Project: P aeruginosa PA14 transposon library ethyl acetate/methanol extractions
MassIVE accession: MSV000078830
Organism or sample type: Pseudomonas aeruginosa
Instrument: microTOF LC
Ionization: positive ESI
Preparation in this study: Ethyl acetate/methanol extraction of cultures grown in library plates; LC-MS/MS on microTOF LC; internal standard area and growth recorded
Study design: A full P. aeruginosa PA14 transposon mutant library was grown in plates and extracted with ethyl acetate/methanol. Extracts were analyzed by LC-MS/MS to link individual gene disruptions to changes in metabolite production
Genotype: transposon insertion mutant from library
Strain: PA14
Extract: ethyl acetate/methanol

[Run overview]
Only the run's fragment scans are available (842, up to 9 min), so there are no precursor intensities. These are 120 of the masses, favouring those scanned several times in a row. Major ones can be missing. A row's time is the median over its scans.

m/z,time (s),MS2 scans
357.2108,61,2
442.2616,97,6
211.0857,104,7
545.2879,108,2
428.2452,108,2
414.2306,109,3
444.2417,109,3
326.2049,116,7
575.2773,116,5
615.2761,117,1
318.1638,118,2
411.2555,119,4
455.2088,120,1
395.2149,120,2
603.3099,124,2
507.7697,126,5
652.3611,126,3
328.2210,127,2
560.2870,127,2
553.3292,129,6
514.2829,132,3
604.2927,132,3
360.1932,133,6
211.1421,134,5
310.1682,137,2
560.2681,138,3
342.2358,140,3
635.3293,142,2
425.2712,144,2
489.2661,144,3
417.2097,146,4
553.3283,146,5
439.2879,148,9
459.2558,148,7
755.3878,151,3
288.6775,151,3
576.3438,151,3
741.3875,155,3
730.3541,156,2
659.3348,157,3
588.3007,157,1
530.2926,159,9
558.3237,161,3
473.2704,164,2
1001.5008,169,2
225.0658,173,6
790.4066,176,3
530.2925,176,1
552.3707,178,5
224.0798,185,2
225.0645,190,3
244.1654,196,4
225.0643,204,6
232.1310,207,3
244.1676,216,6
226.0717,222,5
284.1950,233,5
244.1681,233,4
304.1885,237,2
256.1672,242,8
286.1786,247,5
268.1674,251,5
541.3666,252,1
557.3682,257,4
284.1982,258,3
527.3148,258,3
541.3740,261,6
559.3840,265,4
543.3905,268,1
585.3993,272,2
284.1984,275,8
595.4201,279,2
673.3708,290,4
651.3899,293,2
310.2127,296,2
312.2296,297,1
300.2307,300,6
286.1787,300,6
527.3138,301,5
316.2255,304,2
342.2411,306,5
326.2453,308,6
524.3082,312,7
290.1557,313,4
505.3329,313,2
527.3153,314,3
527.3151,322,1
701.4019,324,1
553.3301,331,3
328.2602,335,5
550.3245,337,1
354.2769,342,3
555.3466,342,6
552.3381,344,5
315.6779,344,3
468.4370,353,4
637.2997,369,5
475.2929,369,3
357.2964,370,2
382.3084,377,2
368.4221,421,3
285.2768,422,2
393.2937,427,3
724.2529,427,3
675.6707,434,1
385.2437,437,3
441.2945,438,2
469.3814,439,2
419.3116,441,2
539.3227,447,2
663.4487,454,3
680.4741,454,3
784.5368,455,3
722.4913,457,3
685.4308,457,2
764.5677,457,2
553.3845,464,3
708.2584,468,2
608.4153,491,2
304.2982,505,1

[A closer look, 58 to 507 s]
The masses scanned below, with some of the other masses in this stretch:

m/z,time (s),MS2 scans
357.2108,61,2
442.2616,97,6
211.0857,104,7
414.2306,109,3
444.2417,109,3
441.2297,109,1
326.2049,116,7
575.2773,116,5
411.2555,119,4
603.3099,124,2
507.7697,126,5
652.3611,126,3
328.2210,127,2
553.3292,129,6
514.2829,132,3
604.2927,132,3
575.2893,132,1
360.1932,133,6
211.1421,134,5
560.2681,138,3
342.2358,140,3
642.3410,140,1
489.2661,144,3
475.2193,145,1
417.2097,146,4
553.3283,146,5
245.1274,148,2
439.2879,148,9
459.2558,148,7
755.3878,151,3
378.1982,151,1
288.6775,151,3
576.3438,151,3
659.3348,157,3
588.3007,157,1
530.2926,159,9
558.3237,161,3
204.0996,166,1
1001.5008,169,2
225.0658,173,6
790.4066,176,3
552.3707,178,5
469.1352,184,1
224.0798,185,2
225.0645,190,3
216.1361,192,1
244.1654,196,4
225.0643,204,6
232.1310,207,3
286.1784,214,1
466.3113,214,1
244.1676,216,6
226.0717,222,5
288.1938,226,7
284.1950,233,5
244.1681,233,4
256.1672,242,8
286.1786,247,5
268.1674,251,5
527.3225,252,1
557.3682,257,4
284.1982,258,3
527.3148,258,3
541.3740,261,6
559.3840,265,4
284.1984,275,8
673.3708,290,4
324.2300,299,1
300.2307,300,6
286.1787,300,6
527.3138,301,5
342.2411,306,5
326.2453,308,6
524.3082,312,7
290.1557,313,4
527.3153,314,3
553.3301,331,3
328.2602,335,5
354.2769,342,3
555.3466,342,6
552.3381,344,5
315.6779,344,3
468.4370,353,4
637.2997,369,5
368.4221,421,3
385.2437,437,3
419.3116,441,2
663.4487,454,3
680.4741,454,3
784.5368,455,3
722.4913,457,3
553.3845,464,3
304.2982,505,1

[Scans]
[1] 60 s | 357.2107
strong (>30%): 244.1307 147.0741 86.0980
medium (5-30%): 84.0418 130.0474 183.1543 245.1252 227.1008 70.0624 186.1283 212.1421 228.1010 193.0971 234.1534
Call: C16H29N4O5+; most likely C16H28N4O5 as [M+H]+. No structure assigned. This scan alone may not settle the call.
Assigned peaks:
- 245.1252 C9H17N4O4+
- 228.1010 C14H14NO2+
- 227.1008 C10H15N2O4+
- 212.1421 C15H18N+
- 193.0971 C10H13N2O2+
- 186.1283 C13H16N+
- 86.0980 C5H12N+
Possible structures for C16H28N4O5 [M+H]+ (probability):
- Ile-Pro-Gln, CCC(C)C(N)C(=O)N1CCCC1C(=O)NC(CCC(N)=O)C(=O)O (0.09)
- Leu-Pro-Gln, CC(C)CC(N)C(=O)N1CCCC1C(=O)NC(CCC(N)=O)C(=O)O (0.06)
- not listed (0.85)

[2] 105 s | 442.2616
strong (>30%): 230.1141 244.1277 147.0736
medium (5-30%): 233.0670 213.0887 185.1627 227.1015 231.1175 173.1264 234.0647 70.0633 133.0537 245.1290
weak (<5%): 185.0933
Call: C20H36N5O6+; most likely C20H35N5O6 as [M+H]+. No structure assigned.
Assigned peaks:
- 233.0670 C10H9N4O3+
- 230.1141 C9H16N3O4+
- 227.1015 C10H15N2O4+
- 70.0633 C4H8N+
Possible structures for C20H35N5O6 [M+H]+ (probability):
- CCC(C)C(N)C(=O)NC(C(=O)N1CCCC1C(=O)NC(CC(N)=O)C(=O)O)C(C)C (in silico) (0.10)
- CC(C)CC(N)C(=O)NC(C(=O)N1CCCC1C(=O)NC(CC(N)=O)C(=O)O)C(C)C (in silico) (0.05)
- not listed (0.85)

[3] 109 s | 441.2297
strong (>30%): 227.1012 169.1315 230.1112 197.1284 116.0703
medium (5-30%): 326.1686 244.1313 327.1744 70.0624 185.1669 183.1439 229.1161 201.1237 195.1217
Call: Best ion formula, uncertain: C26H33O6+. This spectrum alone may not be enough to confirm it. Some main peaks are unassigned, so the spectrum may be mixed.

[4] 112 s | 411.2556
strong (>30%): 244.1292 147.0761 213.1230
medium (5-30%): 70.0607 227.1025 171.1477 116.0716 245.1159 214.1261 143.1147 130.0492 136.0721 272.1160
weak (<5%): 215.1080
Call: C20H35N4O5+; most likely C20H34N4O5 as [M+H]+. No structure assigned.
Assigned peaks:
- 245.1159 C10H17N2O5+
- 244.1292 C10H18N3O4+
- 227.1025 C10H15N2O4+
- 215.1080 C14H15O2+
- 213.1230 C10H17N2O3+
- 171.1477 C9H19N2O+
- 147.0761 C5H11N2O3+
- 136.0721 C3H10N3O3+
- 130.0492 C5H8NO3+
- 116.0716 C5H10NO2+
Possible structures for C20H34N4O5 [M+H]+ (probability):
- CC(C)C(N)C(=O)NC(C(=O)N1CCCC1C(=O)N1CCCC1C(=O)O)C(C)C (0.16)
- not listed (0.84)

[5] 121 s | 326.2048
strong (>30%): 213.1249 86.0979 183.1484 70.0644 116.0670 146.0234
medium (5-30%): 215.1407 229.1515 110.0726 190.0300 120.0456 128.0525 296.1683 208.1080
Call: Best ion formula, uncertain: C16H28N3O4+.
Assigned peaks:
- 208.1080 C10H14N3O2+
- 183.1484 C10H19N2O+
- 120.0456 C7H6NO+
- 86.0979 C5H12N+
- 70.0644 C4H8N+
Possible structures for C16H27N3O4 [M+H]+ (probability):
- Ile-Pro-Pro, CCC(C)C(N)C(=O)N1CCCC1C(=O)N1CCCC1C(=O)O (0.31)
- Leu-Pro-Pro, CC(C)CC(N)C(=O)N1CCCC1C(=O)N1CCCC1C(=O)O (0.18)
- not listed (0.51)

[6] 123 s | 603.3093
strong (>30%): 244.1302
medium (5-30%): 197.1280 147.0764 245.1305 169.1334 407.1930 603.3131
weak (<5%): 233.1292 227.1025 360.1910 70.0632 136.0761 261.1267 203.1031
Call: [M+H]+ of C29H42N6O8; probably CC(C)C(N)C(=O)N1CCCC1C(=O)NC(Cc1ccc(O)cc1)C(=O)N1CCCC1C(=O)NC(CCC(N)=O)C(=O)O or a near isomer. Likely class: Polypeptides.
Assigned peaks:
- 603.3131 C29H43N6O8+ (precursor)
- 233.1292 C13H17N2O2+
- 197.1280 C10H17N2O2+
- 169.1334 C9H17N2O+
- 147.0764 C5H11N2O3+

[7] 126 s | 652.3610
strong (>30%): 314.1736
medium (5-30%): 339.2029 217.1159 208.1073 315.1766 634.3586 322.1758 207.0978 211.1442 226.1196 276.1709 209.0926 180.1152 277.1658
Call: C30H50N7O9+; most likely C30H49N7O9 as [M+H]+. No structure assigned. Likely class: Polypeptides.
Assigned peaks:
- 634.3586 C30H48N7O8+
- 276.1709 C15H22N3O2+
- 226.1196 C10H16N3O3+
- 211.1442 C11H19N2O2+
- 209.0926 C10H13N2O3+
- 208.1073 C10H14N3O2+
Possible structures for C30H49N7O9 [M+H]+ (probability):
- CC(C)CC(NC(=O)C1CCCN1C(=O)C(N)CCC(N)=O)C(=O)N1CCCC1C(=O)N1CCCC1C(=O)NC(C(=O)O)C(C)O (in silico) (0.13)
- not listed (0.87)

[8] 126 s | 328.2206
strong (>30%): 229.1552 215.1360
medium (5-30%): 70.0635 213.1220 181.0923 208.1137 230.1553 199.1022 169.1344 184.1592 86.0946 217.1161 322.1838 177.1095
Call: C16H30N3O4+; most likely C16H29N3O4 as [M+H]+. No structure assigned.
Assigned peaks:
- 230.1553 C15H20NO+
- 229.1552 C11H21N2O3+
- 217.1161 C9H17N2O4+
- 213.1220 C10H17N2O3+
- 169.1344 C9H17N2O+
- 86.0946 C5H12N+
- 70.0635 C4H8N+
Possible structures for C16H29N3O4 [M+H]+ (probability):
- Diprotin B, CC(C)CC(NC(=O)C1CCCN1C(=O)C(N)C(C)C)C(=O)O (0.21)
- CCC(C)C(NC(=O)C1CCCN1C(=O)C(N)C(C)C)C(=O)O (0.19)
- Ile-Pro-Val, CCC(C)C(N)C(=O)N1CCCC1C(=O)NC(C(=O)O)C(C)C (0.06)
- not listed (0.54)

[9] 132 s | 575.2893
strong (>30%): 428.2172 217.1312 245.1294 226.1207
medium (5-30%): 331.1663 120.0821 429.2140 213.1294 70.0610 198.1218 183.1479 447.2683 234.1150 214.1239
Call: Tentatively NC(=O)CCC(NC(=O)C1CCCN1C(=O)C1CCCN1C(=O)C(N)Cc1ccccc1)C(=O)NC(CO)C(=O)O or a related isomer (C27H38N6O8, [M+H]+). This scan alone may not settle the call.
Assigned peaks:
- 245.1294 C14H17N2O2+
- 214.1239 C14H16NO+
- 120.0821 C8H10N+

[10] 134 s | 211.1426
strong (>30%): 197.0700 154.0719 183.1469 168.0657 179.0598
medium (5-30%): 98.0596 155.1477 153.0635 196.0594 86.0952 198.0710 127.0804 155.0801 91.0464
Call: Best ion formula, uncertain: C11H19N2O2+. This scan alone may not settle the call. Some main peaks are unassigned, so the spectrum may be mixed.

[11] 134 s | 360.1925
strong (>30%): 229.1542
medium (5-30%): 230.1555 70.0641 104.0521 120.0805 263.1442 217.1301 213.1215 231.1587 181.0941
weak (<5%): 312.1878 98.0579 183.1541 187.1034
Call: C16H30N3O4S+; most likely C16H29N3O4S as [M+H]+. No structure assigned.
Assigned peaks:
- 263.1442 C11H23N2O3S+
- 229.1542 C11H21N2O3+
- 213.1215 C10H17N2O3+
- 120.0805 C8H10N+
- 104.0521 C4H10NS+
- 70.0641 C4H8N+
Possible structures for C16H29N3O4S [M+H]+ (probability):
- Met-Pro-Ile, CCC(C)C(NC(=O)C1CCCN1C(=O)C(N)CCSC)C(=O)O (0.26)
- Met-Pro-Leu, CSCCC(N)C(=O)N1CCCC1C(=O)NC(CC(C)C)C(=O)O (0.21)
- not listed (0.53)

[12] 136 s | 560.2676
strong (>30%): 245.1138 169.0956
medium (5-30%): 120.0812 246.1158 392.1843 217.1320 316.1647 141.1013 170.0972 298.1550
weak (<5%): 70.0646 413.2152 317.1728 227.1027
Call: [M+H]+ of C27H37N5O8; probably CC(N)C(=O)N1CCCC1C(=O)NC(Cc1ccccc1)C(=O)N1CCCC1C(=O)NC(CCC(=O)O)C(=O)O or a near isomer. Likely class: Polypeptides.
Assigned peaks:
- 298.1550 C17H20N3O2+
- 245.1138 C10H17N2O5+
- 141.1013 C7H13N2O+
- 120.0812 C8H10N+
- 70.0646 C4H8N+

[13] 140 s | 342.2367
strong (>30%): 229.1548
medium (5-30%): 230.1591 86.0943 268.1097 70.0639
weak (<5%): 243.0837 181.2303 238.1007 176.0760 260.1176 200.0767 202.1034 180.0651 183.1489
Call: Tentatively diprotin A, CCC(C)C(N)C(=O)N1CCCC1C(=O)NC(C(=O)O)C(C)CC or a related isomer (C17H31N3O4, [M+H]+).
Assigned peaks:
- 229.1548 C11H21N2O3+
- 70.0639 C4H8N+
Possible structures for C17H31N3O4 [M+H]+ (probability):
- diprotin A, CCC(C)C(N)C(=O)N1CCCC1C(=O)NC(C(=O)O)C(C)CC (0.32)
- Ile-Pro-Leu, CCC(C)C(N)C(=O)N1CCCC1C(=O)NC(CC(C)C)C(=O)O (0.05)
- CCC(C)C(N)C(=O)N1CCC(C(=O)NC(C(=O)O)C(C)C)CC1 (0.04)
- not listed (0.59)

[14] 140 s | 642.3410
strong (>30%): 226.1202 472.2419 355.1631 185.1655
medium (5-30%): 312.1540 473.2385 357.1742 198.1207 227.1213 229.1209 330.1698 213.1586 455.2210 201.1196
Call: Best ion formula, uncertain: C28H48N7O10+. This scan alone may not settle the call.
Assigned peaks:
- 213.1586 C11H21N2O2+
- 185.1655 C10H21N2O+

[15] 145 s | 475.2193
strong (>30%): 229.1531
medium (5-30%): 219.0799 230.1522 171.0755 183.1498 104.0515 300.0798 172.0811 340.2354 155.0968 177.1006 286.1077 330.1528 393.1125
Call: C20H35N4O7S+; most likely C20H34N4O7S as [M+H]+. No structure assigned. This scan alone may not settle the call.
Assigned peaks:
- 300.0798 C11H14N3O7+
- 229.1531 C11H21N2O3+
- 183.1498 C10H19N2O+
- 177.1006 C10H13N2O+
- 172.0811 C8H14NOS+
- 171.0755 C7H11N2O3+
- 104.0515 C4H10NS+

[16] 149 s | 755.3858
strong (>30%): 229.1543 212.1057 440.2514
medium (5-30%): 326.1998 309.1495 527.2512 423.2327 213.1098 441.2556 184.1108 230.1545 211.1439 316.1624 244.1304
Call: C33H55N8O12+; most likely C33H54N8O12 as [M+H]+. No structure assigned.
Assigned peaks:
- 230.1545 C15H20NO+
- 212.1057 C14H14NO+
- 184.1108 C13H14N+

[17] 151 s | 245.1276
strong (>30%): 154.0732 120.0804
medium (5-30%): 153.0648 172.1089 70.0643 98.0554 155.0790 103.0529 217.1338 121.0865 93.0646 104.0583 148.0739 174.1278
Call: [M+H]+ of C14H16N2O2; probably cyclo(L-Phe-D-Pro), O=C1NC(Cc2ccccc2)C(=O)N2CCCC12 or a near isomer. Likely class: Carboxylic acids and derivatives.
Assigned peaks:
- 217.1338 C13H17N2O+
- 174.1278 C12H16N+
- 153.0648 C7H9N2O2+
- 148.0739 C9H10NO+
- 120.0804 C8H10N+
- 103.0529 C8H7+
- 93.0646 C2H9N2O2+
- 70.0643 C4H8N+

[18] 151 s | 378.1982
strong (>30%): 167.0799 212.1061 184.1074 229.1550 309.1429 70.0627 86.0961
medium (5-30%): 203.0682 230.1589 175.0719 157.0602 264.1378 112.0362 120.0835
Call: Probably not a sample metabolite as such: magnesium adduct ion, MgC18H30N2O5+.

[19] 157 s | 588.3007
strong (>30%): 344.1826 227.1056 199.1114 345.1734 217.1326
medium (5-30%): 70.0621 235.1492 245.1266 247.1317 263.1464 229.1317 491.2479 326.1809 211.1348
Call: C29H42N5O8+; most likely C29H41N5O8 as [M+H]+. No structure assigned. This scan alone may not settle the call.
Assigned peaks:
- 491.2479 C24H35N4O7+
- 263.1464 C12H23O6+
- 235.1492 C18H19+
- 227.1056 C15H15O2+
- 217.1326 C13H17N2O+
- 199.1114 C14H15O+

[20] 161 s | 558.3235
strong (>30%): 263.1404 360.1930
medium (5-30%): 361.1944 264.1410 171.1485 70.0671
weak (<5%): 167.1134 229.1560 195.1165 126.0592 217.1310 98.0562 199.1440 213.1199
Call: [M+H]+ of C29H43N5O6; probably CC(C)C(N)C(=O)NC(C(=O)N1CCCC1C(=O)N1CCCC1C(=O)NC(Cc1ccccc1)C(=O)O)C(C)C or a near isomer. Likely class: Polypeptides.
Assigned peaks:
- 360.1930 C19H26N3O4+
- 171.1485 C9H19N2O+
- 167.1134 C4H15N4O3+

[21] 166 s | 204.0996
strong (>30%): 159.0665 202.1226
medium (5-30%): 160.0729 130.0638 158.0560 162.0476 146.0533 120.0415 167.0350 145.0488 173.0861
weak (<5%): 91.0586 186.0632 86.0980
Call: C12H14NO2+; most likely C12H13NO2 as [M+H]+. No structure assigned.
Assigned peaks:
- 130.0638 C9H8N+

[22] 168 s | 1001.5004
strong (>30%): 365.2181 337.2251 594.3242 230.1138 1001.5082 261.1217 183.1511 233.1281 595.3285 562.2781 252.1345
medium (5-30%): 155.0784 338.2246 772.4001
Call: Best ion formula, uncertain: C50H69N10O12+.
Assigned peaks:
- 1001.5082 C50H69N10O12+ (precursor)
- 183.1511 C10H19N2O+
Possible structures for C50H68N10O12 [M+H]+ (probability):
- CCC(C)C(NC(=O)C1CCCN1C(=O)CNC(=O)C1CCCN1C(=O)C(Cc1ccccc1)NC(=O)C1CCCN1C(=O)C(N)Cc1ccc(O)cc1)C(=O)N1CCCC1C(=O)NC(CC(N)=O)C(=O)O (0.21)
- not listed (0.79)

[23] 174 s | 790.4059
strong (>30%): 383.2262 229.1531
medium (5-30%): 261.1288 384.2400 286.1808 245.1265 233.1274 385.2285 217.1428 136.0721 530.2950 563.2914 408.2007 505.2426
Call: [M+H]+ of C41H55N7O9; probably CCC(C)C(NC(=O)C1CCCN1C(=O)CNC(=O)C1CCCN1C(=O)C(Cc1ccccc1)NC(=O)C1CCCN1C(=O)C(N)Cc1ccc(O)cc1)C(=O)O or a near isomer.
Assigned peaks:
- 233.1274 C13H17N2O2+
- 229.1531 C11H21N2O3+
- 136.0721 C3H10N3O3+

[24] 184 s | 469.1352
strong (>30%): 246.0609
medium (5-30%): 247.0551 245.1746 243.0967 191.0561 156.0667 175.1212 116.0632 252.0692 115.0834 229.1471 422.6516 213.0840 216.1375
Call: Likely phenazine-1-carboxamide, NC(=O)c1cccc2nc3ccccc3nc12 (C13H9N3O, [2M+Na]+). Likely class: Diazanaphthalenes. Another ion of the same compound would help confirm this.
Assigned peaks:
- 246.0609 C13H9N3NaO+

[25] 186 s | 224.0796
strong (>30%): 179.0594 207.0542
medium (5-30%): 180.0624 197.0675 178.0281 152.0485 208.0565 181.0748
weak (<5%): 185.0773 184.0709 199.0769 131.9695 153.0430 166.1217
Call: Appears at about the same time as scan 24, and together they fit one molecule, C13H9N3O, as [2M+Na]+ there and [M+H]+ here. C13H9N3O, seen as [M+H]+; assigned to phenazine-1-carboxamide, NC(=O)c1cccc2nc3ccccc3nc12. Likely class: Diazanaphthalenes.
Assigned peaks:
- 207.0542 C13H7N2O+
- 181.0748 C12H9N2+
- 179.0594 C12H7N2+
- 152.0485 C11H6N+
Possible structures for C13H9N3O [M+H]+ (probability):
- phenazine-1-carboxamide, NC(=O)c1cccc2nc3ccccc3nc12 (0.95)
- not listed (0.05)

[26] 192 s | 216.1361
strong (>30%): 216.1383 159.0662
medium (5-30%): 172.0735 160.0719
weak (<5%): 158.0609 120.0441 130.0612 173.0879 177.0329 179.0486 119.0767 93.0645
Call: Tentatively Pseudane V, CCCCCc1cc(=O)c2ccccc2[nH]1 (C14H17NO, [M+H]+). Likely class: Quinolines and derivatives.
Assigned peaks:
- 216.1383 C14H18NO+ (precursor)
- 158.0609 C10H8NO+
- 120.0441 C7H6NO+
Possible structures for C14H17NO [M+H]+ (probability):
- Pseudane V, CCCCCc1cc(=O)c2ccccc2[nH]1 (0.54)
- 2-isopentylquinoline-4-one, CC(C)CCc1cc(=O)c2ccccc2[nH]1 (0.10)
- not listed (0.36)

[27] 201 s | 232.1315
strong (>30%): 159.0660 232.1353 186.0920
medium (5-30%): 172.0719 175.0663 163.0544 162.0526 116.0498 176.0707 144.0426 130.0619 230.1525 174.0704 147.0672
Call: Tentatively 1-hydroxy-2-pentylquinolin-4-one, CCCCCc1cc(=O)c2ccccc2n1O (C14H17NO2, [M+H]+). Likely class: Quinolines and derivatives.
Assigned peaks:
- 232.1353 C14H18NO2+ (precursor)
- 186.0920 C12H12NO+
- 176.0707 C10H10NO2+
- 144.0426 C9H6NO+
- 116.0498 C8H6N+
Possible structures for C14H17NO2 [M+H]+ (probability):
- 1-hydroxy-2-pentylquinolin-4-one, CCCCCc1cc(=O)c2ccccc2n1O (0.56)
- not listed (0.44)

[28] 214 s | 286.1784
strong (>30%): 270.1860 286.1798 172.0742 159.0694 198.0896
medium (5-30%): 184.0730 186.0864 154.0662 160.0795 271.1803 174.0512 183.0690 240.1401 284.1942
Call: C18H24NO2+; most likely C18H23NO2 as [M+H]+. No structure assigned.
Assigned peaks:
- 286.1798 C18H24NO2+ (precursor)
- 240.1401 C16H18NO+
- 198.0896 C13H12NO+
- 172.0742 C11H10NO+
- 154.0662 C11H8N+
Possible structures for C18H23NO2 [M+H]+ (probability):
- CCCCCC=CCc1c(C)c(O)c2ccccc2[n+]1[O-] (0.22)
- not listed (0.78)

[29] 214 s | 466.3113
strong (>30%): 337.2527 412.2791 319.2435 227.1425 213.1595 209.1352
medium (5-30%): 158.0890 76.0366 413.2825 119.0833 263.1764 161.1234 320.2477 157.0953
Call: Best ion formula, uncertain: C26H44NO6+.
Assigned peaks:
- 337.2527 C24H33O+
- 319.2435 C24H31+
- 227.1425 C16H19O+

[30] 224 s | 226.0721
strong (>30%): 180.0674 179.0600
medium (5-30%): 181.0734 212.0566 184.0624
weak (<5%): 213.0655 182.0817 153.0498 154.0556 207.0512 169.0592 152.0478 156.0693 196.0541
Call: Tentatively phenazine-1-carboxylic acid, O=C(O)c1cccc2nc3ccccc3nc12 (C13H8N2O2, [M+H]+). What was isolated is the M+1 isotope of that ion.

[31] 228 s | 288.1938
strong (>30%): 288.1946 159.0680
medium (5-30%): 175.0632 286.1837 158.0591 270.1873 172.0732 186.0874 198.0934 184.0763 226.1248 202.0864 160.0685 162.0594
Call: The ion is C18H26NO2+.

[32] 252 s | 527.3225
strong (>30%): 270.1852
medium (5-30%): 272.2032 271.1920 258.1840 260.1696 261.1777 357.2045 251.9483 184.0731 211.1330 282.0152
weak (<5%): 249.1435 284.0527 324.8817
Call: Tentatively Rha-C10-C10, CCCCCCCC(CC(=O)O)OC(=O)CC(CCCCCCC)OC1OC(C)C(O)C(O)C1O or a related isomer (C26H48O9, [M+Na]+). This scan alone may not settle the call.
Assigned peaks:
- 271.1920 C15H27O4+
- 249.1435 C13H22NaO3+
- 211.1330 C12H19O3+

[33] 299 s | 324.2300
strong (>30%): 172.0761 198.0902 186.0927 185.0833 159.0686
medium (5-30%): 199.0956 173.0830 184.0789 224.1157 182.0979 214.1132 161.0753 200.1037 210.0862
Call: Best ion formula, uncertain: C22H30NO+.
Assigned peaks:
- 198.0902 C13H12NO+
- 186.0927 C12H12NO+
- 182.0979 C13H12N+
- 172.0761 C11H10NO+

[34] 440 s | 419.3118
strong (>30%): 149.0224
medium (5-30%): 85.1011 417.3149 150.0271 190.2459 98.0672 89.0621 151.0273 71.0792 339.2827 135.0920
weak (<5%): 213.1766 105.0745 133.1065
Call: Best ion formula, uncertain: C26H43O4+.
Assigned peaks:
- 149.0224 C8H5O3+
- 85.1011 C6H13+
Possible structures for C26H42O4 [M+H]+ (probability):
- Diisononyl phthalate, CC(C)CCCCCCOC(=O)c1ccccc1C(=O)OCCCCCCC(C)C (0.29)
- not listed (0.71)

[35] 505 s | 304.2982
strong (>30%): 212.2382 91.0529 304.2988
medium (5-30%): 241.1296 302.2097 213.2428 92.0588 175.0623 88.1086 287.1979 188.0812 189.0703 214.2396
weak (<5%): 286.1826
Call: [M]+ of C21H38N; probably Benzododecinium, CCCCCCCCCCCC[N+](C)(C)Cc1ccccc1 or a near isomer. Likely class: Benzene and substituted derivatives. This scan alone may not settle the call.
Assigned peaks:
- 304.2988 C21H38N+ (precursor)
- 212.2382 C14H30N+
- 91.0529 C7H7+

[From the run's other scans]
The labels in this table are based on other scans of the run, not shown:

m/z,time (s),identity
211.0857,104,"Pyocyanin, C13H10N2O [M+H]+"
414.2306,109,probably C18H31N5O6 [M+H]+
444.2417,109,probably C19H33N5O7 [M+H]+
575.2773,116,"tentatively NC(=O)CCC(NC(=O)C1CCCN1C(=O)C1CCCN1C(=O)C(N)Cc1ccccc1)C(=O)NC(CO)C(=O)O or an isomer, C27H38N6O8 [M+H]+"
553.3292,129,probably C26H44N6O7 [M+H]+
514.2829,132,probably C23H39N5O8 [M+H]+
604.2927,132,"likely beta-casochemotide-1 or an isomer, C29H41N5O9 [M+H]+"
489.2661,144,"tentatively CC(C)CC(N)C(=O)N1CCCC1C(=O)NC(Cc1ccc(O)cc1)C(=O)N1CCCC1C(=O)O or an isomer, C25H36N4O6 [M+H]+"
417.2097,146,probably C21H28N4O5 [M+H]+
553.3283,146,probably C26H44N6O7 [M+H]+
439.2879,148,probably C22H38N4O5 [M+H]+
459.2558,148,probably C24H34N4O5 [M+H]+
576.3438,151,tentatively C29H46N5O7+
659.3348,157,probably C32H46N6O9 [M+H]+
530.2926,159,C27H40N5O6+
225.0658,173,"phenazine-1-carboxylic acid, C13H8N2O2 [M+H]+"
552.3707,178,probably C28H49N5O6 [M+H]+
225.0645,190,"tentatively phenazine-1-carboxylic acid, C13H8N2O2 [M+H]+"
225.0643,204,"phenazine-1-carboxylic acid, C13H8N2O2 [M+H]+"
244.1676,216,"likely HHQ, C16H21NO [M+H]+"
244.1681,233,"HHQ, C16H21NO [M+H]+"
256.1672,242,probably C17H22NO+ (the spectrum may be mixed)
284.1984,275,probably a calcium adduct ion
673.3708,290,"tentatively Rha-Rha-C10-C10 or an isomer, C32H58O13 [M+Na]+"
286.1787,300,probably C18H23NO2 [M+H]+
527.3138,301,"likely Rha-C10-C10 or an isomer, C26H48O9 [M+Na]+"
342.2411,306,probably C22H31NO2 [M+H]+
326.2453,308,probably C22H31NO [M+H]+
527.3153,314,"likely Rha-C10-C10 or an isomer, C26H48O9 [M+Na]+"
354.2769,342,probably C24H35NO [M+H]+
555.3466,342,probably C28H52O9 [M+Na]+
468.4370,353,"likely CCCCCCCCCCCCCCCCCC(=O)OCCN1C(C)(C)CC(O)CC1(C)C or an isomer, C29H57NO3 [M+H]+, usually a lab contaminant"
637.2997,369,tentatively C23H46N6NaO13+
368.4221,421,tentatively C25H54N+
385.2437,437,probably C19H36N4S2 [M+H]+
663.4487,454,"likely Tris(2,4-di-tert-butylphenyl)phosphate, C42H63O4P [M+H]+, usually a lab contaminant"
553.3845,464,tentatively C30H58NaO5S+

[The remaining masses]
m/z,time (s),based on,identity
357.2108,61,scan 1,probably C16H28N4O5 [M+H]+
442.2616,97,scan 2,probably C20H35N5O6 [M+H]+
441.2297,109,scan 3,tentatively C26H33O6+ (the spectrum may be mixed)
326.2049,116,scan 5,tentatively C16H28N3O4+
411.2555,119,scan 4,probably C20H34N4O5 [M+H]+
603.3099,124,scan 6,"likely CC(C)C(N)C(=O)N1CCCC1C(=O)NC(Cc1ccc(O)cc1)C(=O)N1CCCC1C(=O)NC(CCC(N)=O)C(=O)O or an isomer, C29H42N6O8 [M+H]+"
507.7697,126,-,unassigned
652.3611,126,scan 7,probably C30H49N7O9 [M+H]+
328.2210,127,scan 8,probably C16H29N3O4 [M+H]+
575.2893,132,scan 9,"tentatively NC(=O)CCC(NC(=O)C1CCCN1C(=O)C1CCCN1C(=O)C(N)Cc1ccccc1)C(=O)NC(CO)C(=O)O or an isomer, C27H38N6O8 [M+H]+"
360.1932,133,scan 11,probably C16H29N3O4S [M+H]+
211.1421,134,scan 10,tentatively C11H19N2O2+ (the spectrum may be mixed)
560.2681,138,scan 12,"likely CC(N)C(=O)N1CCCC1C(=O)NC(Cc1ccccc1)C(=O)N1CCCC1C(=O)NC(CCC(=O)O)C(=O)O or an isomer, C27H37N5O8 [M+H]+"
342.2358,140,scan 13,"tentatively diprotin A or an isomer, C17H31N3O4 [M+H]+"
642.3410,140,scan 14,tentatively C28H48N7O10+
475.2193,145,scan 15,probably C20H34N4O7S [M+H]+
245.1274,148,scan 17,"likely cyclo(L-Phe-D-Pro) or an isomer, C14H16N2O2 [M+H]+"
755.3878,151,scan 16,probably C33H54N8O12 [M+H]+
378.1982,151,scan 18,probably a magnesium adduct ion
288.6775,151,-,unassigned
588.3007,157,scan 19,probably C29H41N5O8 [M+H]+
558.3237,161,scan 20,"likely CC(C)C(N)C(=O)NC(C(=O)N1CCCC1C(=O)N1CCCC1C(=O)NC(Cc1ccccc1)C(=O)O)C(C)C or an isomer, C29H43N5O6 [M+H]+"
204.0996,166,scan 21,probably C12H13NO2 [M+H]+
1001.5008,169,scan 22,tentatively C50H69N10O12+
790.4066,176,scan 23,"likely CCC(C)C(NC(=O)C1CCCN1C(=O)CNC(=O)C1CCCN1C(=O)C(Cc1ccccc1)NC(=O)C1CCCN1C(=O)C(N)Cc1ccc(O)cc1)C(=O)O or an isomer, C41H55N7O9 [M+H]+"
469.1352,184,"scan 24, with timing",probably [2M+Na]+ of the molecule that gives 224.0798 (phenazine-1-carboxamide)
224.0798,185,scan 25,"phenazine-1-carboxamide, C13H9N3O [M+H]+"
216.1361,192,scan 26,"tentatively Pseudane V, C14H17NO [M+H]+"
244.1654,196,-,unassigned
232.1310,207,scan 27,"tentatively 1-hydroxy-2-pentylquinolin-4-one, C14H17NO2 [M+H]+"
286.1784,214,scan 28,probably C18H23NO2 [M+H]+
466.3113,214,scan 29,tentatively C26H44NO6+
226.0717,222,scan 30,perhaps an isotope peak of C13H9N2O2+
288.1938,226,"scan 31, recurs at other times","probably C18H26NO2+ (perhaps background, or a peak's tail)"
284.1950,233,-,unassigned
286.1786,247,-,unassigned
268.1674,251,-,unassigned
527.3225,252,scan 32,"tentatively Rha-C10-C10 or an isomer, C26H48O9 [M+Na]+"
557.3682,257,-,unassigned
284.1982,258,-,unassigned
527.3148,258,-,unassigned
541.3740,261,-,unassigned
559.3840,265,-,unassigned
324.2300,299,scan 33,tentatively C22H30NO+
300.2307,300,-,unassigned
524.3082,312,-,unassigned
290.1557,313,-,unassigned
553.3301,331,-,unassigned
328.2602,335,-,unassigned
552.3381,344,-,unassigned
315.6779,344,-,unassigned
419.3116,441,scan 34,tentatively C26H43O4+
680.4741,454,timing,"probably [M+NH4]+ of the molecule that gives 663.4487 (likely Tris(2,4-di-tert-butylphenyl)phosphate), usually a lab contaminant"
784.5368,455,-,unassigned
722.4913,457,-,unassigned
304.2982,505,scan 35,"likely Benzododecinium or an isomer, C21H38N [M]+, usually a lab contaminant"

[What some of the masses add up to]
- At 185 s, 2 masses probably come from one molecule, phenazine-1-carboxamide (C13H9N3O): 224.0798 [M+H]+ and 469.1352 [2M+Na]+.
- At 454 s, 2 masses probably come from one molecule, likely Tris(2,4-di-tert-butylphenyl)phosphate (C42H63O4P), usually a lab contaminant: 663.4487 [M+H]+ and 680.4741 [M+NH4]+.